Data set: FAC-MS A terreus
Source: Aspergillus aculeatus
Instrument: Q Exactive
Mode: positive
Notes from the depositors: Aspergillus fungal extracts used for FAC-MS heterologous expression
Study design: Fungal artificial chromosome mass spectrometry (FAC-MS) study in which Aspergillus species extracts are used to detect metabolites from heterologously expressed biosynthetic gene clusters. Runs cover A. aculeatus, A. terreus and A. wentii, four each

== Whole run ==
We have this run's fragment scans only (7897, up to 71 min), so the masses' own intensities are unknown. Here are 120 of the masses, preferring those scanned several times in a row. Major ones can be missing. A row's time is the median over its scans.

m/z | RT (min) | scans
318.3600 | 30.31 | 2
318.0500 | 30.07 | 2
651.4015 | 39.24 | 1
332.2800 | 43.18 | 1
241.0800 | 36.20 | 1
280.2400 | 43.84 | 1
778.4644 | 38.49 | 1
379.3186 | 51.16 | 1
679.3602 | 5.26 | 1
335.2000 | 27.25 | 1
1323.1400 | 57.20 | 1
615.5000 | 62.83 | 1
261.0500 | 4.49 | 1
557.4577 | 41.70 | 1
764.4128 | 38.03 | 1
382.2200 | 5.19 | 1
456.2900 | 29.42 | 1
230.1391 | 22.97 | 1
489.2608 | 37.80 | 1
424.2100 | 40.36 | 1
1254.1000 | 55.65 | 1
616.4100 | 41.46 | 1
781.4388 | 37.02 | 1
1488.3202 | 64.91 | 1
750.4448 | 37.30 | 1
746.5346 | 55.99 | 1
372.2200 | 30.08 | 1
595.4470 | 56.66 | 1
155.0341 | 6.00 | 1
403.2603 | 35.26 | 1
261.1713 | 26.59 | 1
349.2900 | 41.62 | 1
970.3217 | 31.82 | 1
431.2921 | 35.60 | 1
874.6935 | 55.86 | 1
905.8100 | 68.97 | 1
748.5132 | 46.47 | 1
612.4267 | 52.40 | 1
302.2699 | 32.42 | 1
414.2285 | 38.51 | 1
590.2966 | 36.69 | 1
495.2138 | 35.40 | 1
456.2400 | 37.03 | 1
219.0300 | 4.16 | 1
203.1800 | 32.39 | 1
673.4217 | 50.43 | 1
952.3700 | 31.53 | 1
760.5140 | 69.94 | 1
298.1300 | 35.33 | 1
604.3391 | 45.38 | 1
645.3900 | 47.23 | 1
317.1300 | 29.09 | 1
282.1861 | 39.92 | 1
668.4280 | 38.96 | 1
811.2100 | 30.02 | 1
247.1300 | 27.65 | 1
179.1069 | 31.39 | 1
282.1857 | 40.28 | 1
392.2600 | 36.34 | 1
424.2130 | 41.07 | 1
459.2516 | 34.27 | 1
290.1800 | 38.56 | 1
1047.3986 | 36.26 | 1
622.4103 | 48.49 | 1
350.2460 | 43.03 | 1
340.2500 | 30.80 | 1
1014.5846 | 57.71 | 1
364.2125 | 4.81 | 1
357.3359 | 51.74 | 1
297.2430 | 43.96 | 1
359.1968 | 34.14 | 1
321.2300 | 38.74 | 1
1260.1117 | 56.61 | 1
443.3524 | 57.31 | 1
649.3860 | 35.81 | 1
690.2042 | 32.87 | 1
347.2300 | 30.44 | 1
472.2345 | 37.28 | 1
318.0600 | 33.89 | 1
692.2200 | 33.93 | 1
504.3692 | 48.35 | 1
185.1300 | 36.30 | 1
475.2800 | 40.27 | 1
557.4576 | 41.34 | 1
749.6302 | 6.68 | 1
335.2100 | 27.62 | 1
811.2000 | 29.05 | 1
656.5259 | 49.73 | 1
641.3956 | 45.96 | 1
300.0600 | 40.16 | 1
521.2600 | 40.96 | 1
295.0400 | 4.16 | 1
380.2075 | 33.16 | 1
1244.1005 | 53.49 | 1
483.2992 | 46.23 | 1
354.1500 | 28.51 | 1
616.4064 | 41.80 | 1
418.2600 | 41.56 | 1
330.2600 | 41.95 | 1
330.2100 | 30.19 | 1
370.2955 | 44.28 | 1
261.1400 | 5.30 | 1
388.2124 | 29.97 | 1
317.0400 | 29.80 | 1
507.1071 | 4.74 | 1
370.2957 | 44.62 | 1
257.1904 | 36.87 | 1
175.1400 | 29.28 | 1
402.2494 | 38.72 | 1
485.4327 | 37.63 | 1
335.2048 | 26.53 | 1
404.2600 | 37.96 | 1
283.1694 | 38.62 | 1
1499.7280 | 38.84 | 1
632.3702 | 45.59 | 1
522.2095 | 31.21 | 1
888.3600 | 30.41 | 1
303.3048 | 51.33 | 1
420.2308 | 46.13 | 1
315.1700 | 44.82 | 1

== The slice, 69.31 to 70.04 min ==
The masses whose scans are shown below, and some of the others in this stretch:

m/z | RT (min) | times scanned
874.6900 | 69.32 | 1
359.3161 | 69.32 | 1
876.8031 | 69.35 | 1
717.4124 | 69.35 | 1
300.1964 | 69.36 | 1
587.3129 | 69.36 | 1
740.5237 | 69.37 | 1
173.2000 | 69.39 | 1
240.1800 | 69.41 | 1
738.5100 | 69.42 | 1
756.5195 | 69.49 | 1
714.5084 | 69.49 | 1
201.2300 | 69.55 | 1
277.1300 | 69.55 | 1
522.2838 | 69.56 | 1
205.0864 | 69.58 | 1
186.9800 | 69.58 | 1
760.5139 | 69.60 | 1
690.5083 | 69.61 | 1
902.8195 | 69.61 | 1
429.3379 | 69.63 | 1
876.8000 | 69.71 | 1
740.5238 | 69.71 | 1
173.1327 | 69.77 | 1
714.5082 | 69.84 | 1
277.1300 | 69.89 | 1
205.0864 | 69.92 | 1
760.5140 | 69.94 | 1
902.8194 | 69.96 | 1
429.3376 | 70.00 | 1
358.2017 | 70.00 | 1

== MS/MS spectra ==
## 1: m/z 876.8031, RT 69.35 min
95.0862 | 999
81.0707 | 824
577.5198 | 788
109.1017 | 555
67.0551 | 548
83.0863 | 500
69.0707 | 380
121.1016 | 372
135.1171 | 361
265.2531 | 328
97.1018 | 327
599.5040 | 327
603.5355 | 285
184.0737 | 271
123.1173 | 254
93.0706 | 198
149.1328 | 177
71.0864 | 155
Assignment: Level 3: TG 52:2 | C55H102O6 | [M+NH4]+.
Peaks: 603.5355 C39H71O4+; 577.5198 C37H69O4+; 265.2531 C18H33O+; 149.1328 C11H17+; 123.1173 C9H15+; 121.1016 C9H13+; 109.1017 C8H13+; 97.1018 C7H13+; 95.0862 C7H11+; 93.0706 C7H9+; 83.0863 C6H11+; 81.0707 C6H9+; 71.0864 C5H11+; 69.0707 C5H9+; 67.0551 C5H7+

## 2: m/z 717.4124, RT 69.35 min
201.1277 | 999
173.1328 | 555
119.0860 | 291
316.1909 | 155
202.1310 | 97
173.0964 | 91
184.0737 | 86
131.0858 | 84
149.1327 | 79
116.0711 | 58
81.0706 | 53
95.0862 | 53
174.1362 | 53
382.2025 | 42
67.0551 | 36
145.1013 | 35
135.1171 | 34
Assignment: Small ions: 149.1327 C11H17+, 131.0858 C10H11+, 119.0860 C9H11+, 116.0711 C5H10NO2+, 95.0862 C7H11+, 81.0706 C6H9+.

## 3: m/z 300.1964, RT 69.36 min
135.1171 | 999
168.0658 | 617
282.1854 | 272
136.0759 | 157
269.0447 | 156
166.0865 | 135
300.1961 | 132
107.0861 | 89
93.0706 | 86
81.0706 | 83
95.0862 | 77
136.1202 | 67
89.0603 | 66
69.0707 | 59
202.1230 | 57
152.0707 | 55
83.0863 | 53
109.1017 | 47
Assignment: Small ions: 107.0861 C8H11+, 95.0862 C7H11+, 93.0706 C7H9+, 89.0603 C4H9O2+, 83.0863 C6H11+, 81.0706 C6H9+, 69.0707 C5H9+.

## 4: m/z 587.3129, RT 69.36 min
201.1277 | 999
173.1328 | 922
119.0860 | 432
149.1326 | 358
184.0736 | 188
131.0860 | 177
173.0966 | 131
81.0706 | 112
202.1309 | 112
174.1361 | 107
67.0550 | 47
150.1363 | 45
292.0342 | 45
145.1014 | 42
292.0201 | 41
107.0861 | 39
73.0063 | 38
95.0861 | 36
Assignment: Small ions: 149.1326 C11H17+, 131.0860 C10H11+, 119.0860 C9H11+, 81.0706 C6H9+.

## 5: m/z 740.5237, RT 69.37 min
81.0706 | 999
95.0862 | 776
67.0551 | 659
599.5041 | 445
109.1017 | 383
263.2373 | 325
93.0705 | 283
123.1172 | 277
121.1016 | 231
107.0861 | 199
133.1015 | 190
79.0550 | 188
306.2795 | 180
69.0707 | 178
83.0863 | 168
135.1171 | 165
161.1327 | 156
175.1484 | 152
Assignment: PE 36:4, C41H74NO8P, [M+H]+; phosphatidylethanolamine by its class-specific fragments.
Peaks: 599.5041 C39H67O4+ (C2H8NO4P lost); 306.2795 C20H36NO+; 263.2373 C18H31O+; 175.1484 C13H19+; 161.1327 C12H17+; 133.1015 C10H13+; 123.1172 C9H15+; 121.1016 C9H13+; 109.1017 C8H13+; 107.0861 C8H11+; 95.0862 C7H11+; 93.0705 C7H9+; 83.0863 C6H11+; 81.0706 C6H9+; 79.0550 C6H7+; 69.0707 C5H9+; 67.0551 C5H7+

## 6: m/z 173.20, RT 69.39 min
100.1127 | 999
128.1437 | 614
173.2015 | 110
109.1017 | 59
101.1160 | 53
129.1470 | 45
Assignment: Small ions: 128.1437 C8H18N+, 100.1127 C6H14N+.

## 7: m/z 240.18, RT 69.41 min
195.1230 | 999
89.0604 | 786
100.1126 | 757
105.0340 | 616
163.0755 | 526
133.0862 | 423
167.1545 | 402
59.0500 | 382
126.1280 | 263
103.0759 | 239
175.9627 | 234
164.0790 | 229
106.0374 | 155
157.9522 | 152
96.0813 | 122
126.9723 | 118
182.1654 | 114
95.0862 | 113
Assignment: Small ions: 126.1280 C8H16N+, 100.1126 C6H14N+, 96.0813 C6H10N+, 95.0862 C7H11+.

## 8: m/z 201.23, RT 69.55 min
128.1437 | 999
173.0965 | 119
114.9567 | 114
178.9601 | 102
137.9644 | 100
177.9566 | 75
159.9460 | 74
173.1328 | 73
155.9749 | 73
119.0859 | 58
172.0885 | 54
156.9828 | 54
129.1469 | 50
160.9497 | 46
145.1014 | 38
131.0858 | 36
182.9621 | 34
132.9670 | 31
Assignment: Unassigned.

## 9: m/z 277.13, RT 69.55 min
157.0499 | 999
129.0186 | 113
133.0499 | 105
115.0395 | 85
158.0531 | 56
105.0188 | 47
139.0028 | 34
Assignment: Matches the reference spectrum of Triethyl citrate. Formula C12H20O7, ion [M+H]+, structure CCOC(=O)CC(O)(CC(=O)OCC)C(=O)OCC.
Peaks: 157.0499 C7H9O4+ (C5H12O3 lost); 133.0499 C5H9O4+ (C7H12O3 lost); 129.0186 C5H5O4+ (C7H16O3 lost); 115.0395 C5H7O3+ (C7H14O4 lost); 105.0188 C3H5O4+ (C9H16O3 lost)

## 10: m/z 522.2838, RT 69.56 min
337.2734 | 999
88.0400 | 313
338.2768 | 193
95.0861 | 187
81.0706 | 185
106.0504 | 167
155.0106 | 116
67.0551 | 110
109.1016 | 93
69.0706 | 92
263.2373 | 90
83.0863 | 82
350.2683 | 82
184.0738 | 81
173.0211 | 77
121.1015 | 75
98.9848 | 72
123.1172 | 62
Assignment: Small ions: 123.1172 C9H15+, 121.1015 C9H13+, 109.1016 C8H13+, 106.0504 C3H8NO3+, 95.0861 C7H11+, 88.0400 C3H6NO2+, 83.0863 C6H11+, 81.0706 C6H9+, 69.0706 C5H9+, 67.0551 C5H7+.

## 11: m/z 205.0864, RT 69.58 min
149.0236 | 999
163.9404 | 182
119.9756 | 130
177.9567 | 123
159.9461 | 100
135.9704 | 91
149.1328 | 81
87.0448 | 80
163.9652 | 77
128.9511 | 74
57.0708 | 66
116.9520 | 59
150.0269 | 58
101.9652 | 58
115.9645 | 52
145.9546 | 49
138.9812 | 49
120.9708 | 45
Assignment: Small ions: 87.0448 C4H7O2+, 57.0708 C4H9+.

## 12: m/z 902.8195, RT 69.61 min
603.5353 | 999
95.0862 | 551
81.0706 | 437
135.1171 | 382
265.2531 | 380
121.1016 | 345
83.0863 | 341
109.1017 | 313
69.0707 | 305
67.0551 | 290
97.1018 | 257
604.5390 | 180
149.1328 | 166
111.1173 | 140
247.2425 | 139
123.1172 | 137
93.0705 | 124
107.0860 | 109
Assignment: triacylglycerol; TG 54:3; C57H104O6; [M+NH4]+.
Peaks: 603.5353 C39H71O4+; 265.2531 C18H33O+; 247.2425 C18H31+; 149.1328 C11H17+; 123.1172 C9H15+; 121.1016 C9H13+; 111.1173 C8H15+; 109.1017 C8H13+; 107.0860 C8H11+; 97.1018 C7H13+; 95.0862 C7H11+; 93.0705 C7H9+; 83.0863 C6H11+; 81.0706 C6H9+; 69.0707 C5H9+; 67.0551 C5H7+

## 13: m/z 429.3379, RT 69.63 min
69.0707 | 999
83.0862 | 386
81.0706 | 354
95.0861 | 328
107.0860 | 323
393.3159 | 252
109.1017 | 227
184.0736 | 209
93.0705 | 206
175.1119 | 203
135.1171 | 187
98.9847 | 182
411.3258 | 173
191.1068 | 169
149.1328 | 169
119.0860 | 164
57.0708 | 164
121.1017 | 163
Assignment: Neutral formula C28H44O3 ([M+H]+); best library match Ergosterol peroxide, SMILES CC(C)C(C)C=CC(C)C1CCC2C1(C)CCC1C23C=CC2(CC(O)CCC12C)OO3.
Peaks: 411.3258 C28H43O2+ (H2O lost); 393.3159 C28H41O+ (2 H2O lost); 191.1068 C12H15O2+; 175.1119 C12H15O+; 149.1328 C11H17+; 121.1017 C9H13+; 119.0860 C9H11+; 109.1017 C8H13+; 107.0860 C8H11+; 95.0861 C7H11+; 93.0705 C7H9+; 83.0862 C6H11+; 81.0706 C6H9+; 69.0707 C5H9+; 57.0708 C4H9+

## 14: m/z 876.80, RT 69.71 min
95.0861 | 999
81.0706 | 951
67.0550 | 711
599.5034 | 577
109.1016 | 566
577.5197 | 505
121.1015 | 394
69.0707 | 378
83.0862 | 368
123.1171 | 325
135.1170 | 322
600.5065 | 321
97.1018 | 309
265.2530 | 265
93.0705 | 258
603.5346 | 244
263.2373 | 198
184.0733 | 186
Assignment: triacylglycerol; TG 52:2; C55H102O6; [M+NH4]+.
Peaks: 603.5346 C39H71O4+; 577.5197 C37H69O4+; 265.2530 C18H33O+; 263.2373 C18H31O+; 123.1171 C9H15+; 121.1015 C9H13+; 109.1016 C8H13+; 97.1018 C7H13+; 95.0861 C7H11+; 93.0705 C7H9+; 83.0862 C6H11+; 81.0706 C6H9+; 69.0707 C5H9+; 67.0550 C5H7+

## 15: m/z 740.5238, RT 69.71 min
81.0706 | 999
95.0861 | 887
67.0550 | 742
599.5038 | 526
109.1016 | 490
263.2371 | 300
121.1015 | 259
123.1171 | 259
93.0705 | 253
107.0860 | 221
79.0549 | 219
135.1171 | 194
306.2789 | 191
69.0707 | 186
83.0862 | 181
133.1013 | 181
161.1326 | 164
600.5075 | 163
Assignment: Lipid: PE 36:4 (C41H74NO8P, [M+H]+).
Peaks: 599.5038 C39H67O4+ (C2H8NO4P lost); 263.2371 C18H31O+; 161.1326 C12H17+; 133.1013 C10H13+; 123.1171 C9H15+; 121.1015 C9H13+; 109.1016 C8H13+; 107.0860 C8H11+; 95.0861 C7H11+; 93.0705 C7H9+; 83.0862 C6H11+; 81.0706 C6H9+; 79.0549 C6H7+; 69.0707 C5H9+; 67.0550 C5H7+

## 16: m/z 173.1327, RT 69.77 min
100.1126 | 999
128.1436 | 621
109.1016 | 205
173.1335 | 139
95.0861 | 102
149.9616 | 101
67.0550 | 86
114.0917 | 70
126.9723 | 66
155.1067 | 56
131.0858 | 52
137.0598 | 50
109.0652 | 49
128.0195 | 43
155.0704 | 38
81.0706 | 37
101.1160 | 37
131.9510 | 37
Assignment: Small ions: 131.0858 C10H11+, 95.0861 C7H11+, 67.0550 C5H7+.

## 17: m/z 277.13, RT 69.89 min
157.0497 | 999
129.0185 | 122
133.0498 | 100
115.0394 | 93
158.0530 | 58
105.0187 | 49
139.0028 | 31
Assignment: [M+H]+, C12H20O7, CCOC(=O)CC(O)(CC(=O)OCC)C(=O)OCC, Triethyl citrate [level 2].
Peaks: 157.0497 C7H9O4+ (C5H12O3 lost); 133.0498 C5H9O4+ (C7H12O3 lost); 129.0185 C5H5O4+ (C7H16O3 lost); 115.0394 C5H7O3+ (C7H14O4 lost); 105.0187 C3H5O4+ (C9H16O3 lost)

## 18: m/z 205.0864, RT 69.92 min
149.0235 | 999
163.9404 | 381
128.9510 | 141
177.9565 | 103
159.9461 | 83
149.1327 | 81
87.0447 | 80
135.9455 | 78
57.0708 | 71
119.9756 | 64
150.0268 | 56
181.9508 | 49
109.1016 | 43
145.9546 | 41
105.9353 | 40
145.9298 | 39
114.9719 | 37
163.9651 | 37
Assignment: Small ions: 87.0447 C4H7O2+, 57.0708 C4H9+.

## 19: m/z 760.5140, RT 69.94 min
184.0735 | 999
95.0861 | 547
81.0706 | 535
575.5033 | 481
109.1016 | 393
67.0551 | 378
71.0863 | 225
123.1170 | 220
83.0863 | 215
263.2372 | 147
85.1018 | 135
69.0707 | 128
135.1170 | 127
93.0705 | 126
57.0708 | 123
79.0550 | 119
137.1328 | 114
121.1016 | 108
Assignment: PS 34:2, C40H74NO10P, [M+H]+; phosphatidylserine by its class-specific fragments.
Peaks: 575.5033 C37H67O4+ (C3H8NO6P lost); 263.2372 C18H31O+; 137.1328 C10H17+; 123.1170 C9H15+; 121.1016 C9H13+; 109.1016 C8H13+; 95.0861 C7H11+; 93.0705 C7H9+; 85.1018 C6H13+; 83.0863 C6H11+; 81.0706 C6H9+; 79.0550 C6H7+; 71.0863 C5H11+; 69.0707 C5H9+; 67.0551 C5H7+; 57.0708 C4H9+

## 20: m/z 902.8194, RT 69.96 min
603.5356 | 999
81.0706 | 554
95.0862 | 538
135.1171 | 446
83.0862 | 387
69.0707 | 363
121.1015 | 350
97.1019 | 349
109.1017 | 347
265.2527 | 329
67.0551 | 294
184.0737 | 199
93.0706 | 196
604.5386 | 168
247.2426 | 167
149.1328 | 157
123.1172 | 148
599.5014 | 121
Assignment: triacylglycerol; TG 54:3; C57H104O6; [M+NH4]+.
Peaks: 603.5356 C39H71O4+; 265.2527 C18H33O+; 247.2426 C18H31+; 149.1328 C11H17+; 123.1172 C9H15+; 121.1015 C9H13+; 109.1017 C8H13+; 97.1019 C7H13+; 95.0862 C7H11+; 93.0706 C7H9+; 83.0862 C6H11+; 81.0706 C6H9+; 69.0707 C5H9+; 67.0551 C5H7+

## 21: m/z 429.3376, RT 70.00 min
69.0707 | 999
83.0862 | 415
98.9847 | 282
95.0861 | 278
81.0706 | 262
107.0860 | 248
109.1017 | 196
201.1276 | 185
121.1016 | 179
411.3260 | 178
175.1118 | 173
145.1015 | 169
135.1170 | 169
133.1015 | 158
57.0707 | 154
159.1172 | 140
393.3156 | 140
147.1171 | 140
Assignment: Formula C28H44O3, ion [M+H]+. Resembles Ergosterol peroxide (CC(C)C(C)C=CC(C)C1CCC2C1(C)CCC1C23C=CC2(CC(O)CCC12C)OO3) but not peak for peak; possibly an isomer.
Peaks: 411.3260 C28H43O2+ (H2O lost); 393.3156 C28H41O+ (2 H2O lost); 175.1118 C12H15O+; 159.1172 C12H15+; 147.1171 C11H15+; 145.1015 C11H13+; 133.1015 C10H13+; 121.1016 C9H13+; 109.1017 C8H13+; 107.0860 C8H11+; 95.0861 C7H11+; 83.0862 C6H11+; 81.0706 C6H9+; 69.0707 C5H9+; 57.0707 C4H9+

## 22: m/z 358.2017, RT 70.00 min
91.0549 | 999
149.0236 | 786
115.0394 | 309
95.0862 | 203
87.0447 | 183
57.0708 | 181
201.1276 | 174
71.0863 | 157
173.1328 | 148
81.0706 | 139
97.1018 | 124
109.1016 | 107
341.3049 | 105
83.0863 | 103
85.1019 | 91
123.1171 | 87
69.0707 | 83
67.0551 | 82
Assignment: Small ions: 123.1171 C9H15+, 115.0394 C5H7O3+, 109.1016 C8H13+, 97.1018 C7H13+, 95.0862 C7H11+, 91.0549 C7H7+, 87.0447 C4H7O2+, 85.1019 C6H13+, 83.0863 C6H11+, 81.0706 C6H9+, 71.0863 C5H11+, 69.0707 C5H9+, 67.0551 C5H7+, 57.0708 C4H9+.

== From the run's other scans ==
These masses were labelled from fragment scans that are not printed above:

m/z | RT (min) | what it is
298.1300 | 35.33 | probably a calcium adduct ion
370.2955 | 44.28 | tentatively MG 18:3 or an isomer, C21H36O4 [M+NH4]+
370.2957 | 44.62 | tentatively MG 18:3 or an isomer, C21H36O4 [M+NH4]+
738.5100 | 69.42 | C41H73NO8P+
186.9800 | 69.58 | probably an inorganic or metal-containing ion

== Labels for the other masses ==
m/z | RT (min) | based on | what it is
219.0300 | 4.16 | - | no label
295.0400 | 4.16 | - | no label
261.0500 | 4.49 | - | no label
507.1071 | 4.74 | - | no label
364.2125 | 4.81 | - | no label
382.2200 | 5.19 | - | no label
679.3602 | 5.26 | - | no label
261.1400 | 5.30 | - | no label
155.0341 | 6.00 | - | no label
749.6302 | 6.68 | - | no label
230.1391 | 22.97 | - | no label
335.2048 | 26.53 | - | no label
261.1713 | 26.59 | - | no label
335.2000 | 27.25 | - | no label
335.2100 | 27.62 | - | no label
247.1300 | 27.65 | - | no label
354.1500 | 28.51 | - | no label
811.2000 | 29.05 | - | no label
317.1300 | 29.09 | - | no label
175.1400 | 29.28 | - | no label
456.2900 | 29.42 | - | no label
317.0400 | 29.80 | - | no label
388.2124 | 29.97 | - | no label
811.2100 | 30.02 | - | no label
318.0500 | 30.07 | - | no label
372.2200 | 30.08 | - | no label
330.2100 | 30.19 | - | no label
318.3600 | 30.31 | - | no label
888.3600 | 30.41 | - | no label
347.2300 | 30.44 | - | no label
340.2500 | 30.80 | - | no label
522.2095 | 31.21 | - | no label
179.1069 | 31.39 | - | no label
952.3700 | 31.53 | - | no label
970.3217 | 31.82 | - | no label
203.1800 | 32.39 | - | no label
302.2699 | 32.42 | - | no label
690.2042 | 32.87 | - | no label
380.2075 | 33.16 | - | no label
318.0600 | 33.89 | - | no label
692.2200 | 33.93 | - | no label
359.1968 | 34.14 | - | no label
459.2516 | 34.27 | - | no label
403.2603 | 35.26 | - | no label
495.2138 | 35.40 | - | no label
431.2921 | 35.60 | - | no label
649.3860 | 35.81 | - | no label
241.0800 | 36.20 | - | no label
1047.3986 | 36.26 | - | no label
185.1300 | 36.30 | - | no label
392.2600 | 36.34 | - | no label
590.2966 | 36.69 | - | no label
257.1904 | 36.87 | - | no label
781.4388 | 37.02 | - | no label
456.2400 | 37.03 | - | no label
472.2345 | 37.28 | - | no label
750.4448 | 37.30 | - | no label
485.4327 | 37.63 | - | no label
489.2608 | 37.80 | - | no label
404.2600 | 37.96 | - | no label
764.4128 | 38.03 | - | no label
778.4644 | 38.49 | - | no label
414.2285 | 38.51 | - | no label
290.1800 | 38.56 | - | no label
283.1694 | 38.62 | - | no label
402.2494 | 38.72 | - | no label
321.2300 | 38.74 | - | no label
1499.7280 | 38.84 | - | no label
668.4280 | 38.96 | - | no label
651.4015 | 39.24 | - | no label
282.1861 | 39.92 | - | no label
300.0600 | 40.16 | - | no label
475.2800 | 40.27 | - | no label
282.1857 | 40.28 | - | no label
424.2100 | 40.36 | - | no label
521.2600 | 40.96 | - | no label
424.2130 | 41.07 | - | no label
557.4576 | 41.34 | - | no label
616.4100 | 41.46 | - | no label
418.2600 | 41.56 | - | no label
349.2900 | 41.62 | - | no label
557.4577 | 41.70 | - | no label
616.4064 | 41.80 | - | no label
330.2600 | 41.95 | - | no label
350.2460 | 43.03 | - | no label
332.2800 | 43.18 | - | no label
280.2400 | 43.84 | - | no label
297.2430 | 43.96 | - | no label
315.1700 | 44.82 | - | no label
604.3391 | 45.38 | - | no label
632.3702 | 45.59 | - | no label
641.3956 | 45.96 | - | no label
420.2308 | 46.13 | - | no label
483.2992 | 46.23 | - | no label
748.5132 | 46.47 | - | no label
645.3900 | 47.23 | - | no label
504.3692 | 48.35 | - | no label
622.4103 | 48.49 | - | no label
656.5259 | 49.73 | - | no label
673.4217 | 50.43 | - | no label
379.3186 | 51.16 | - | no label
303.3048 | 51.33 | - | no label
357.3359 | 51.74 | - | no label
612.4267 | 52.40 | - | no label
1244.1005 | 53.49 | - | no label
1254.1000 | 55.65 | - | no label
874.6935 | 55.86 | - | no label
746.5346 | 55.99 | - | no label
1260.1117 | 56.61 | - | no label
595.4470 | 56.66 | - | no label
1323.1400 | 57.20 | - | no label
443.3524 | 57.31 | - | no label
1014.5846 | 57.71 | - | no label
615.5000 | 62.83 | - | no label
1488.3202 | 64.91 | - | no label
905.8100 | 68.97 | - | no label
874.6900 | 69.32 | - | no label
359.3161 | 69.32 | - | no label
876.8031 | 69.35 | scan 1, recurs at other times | TG 52:2, C55H102O6 [M+NH4]+ (perhaps background, or a peak's tail)
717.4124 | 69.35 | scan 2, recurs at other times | no label (perhaps background, or a peak's tail)
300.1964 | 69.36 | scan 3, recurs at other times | no label (perhaps background, or a peak's tail)
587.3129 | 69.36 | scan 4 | no label
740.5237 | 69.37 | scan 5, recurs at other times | PE 36:4, C41H74NO8P [M+H]+ (perhaps background, or a peak's tail)
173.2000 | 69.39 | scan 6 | no label
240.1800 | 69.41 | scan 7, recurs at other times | no label (perhaps background, or a peak's tail)
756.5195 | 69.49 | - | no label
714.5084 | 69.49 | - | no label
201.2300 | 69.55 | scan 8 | no label
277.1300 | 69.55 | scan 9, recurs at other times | putatively Triethyl citrate, C12H20O7 [M+H]+, usually a lab contaminant (perhaps background, or a peak's tail)
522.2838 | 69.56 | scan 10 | no label
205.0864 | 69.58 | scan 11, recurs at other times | no label (perhaps background, or a peak's tail)
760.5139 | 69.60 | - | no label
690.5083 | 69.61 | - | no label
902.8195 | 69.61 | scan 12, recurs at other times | TG 54:3, C57H104O6 [M+NH4]+ (perhaps background, or a peak's tail)
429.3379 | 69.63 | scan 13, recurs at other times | putatively Ergosterol peroxide, C28H44O3 [M+H]+ (perhaps background, or a peak's tail)
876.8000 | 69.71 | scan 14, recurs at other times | TG 52:2, C55H102O6 [M+NH4]+ (perhaps background, or a peak's tail)
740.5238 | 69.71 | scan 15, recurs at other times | PE 36:4, C41H74NO8P [M+H]+ (perhaps background, or a peak's tail)
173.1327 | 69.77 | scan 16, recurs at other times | no label (perhaps background, or a peak's tail)
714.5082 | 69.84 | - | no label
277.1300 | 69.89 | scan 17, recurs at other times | putatively Triethyl citrate, C12H20O7 [M+H]+, usually a lab contaminant (perhaps background, or a peak's tail)
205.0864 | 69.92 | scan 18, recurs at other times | no label (perhaps background, or a peak's tail)
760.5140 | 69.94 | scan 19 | PS 34:2, C40H74NO10P [M+H]+
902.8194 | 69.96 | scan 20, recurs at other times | TG 54:3, C57H104O6 [M+NH4]+ (perhaps background, or a peak's tail)
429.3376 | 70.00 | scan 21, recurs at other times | tentatively Ergosterol peroxide or an isomer, C28H44O3 [M+H]+ (perhaps background, or a peak's tail)
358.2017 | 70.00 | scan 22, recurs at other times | no label (perhaps background, or a peak's tail)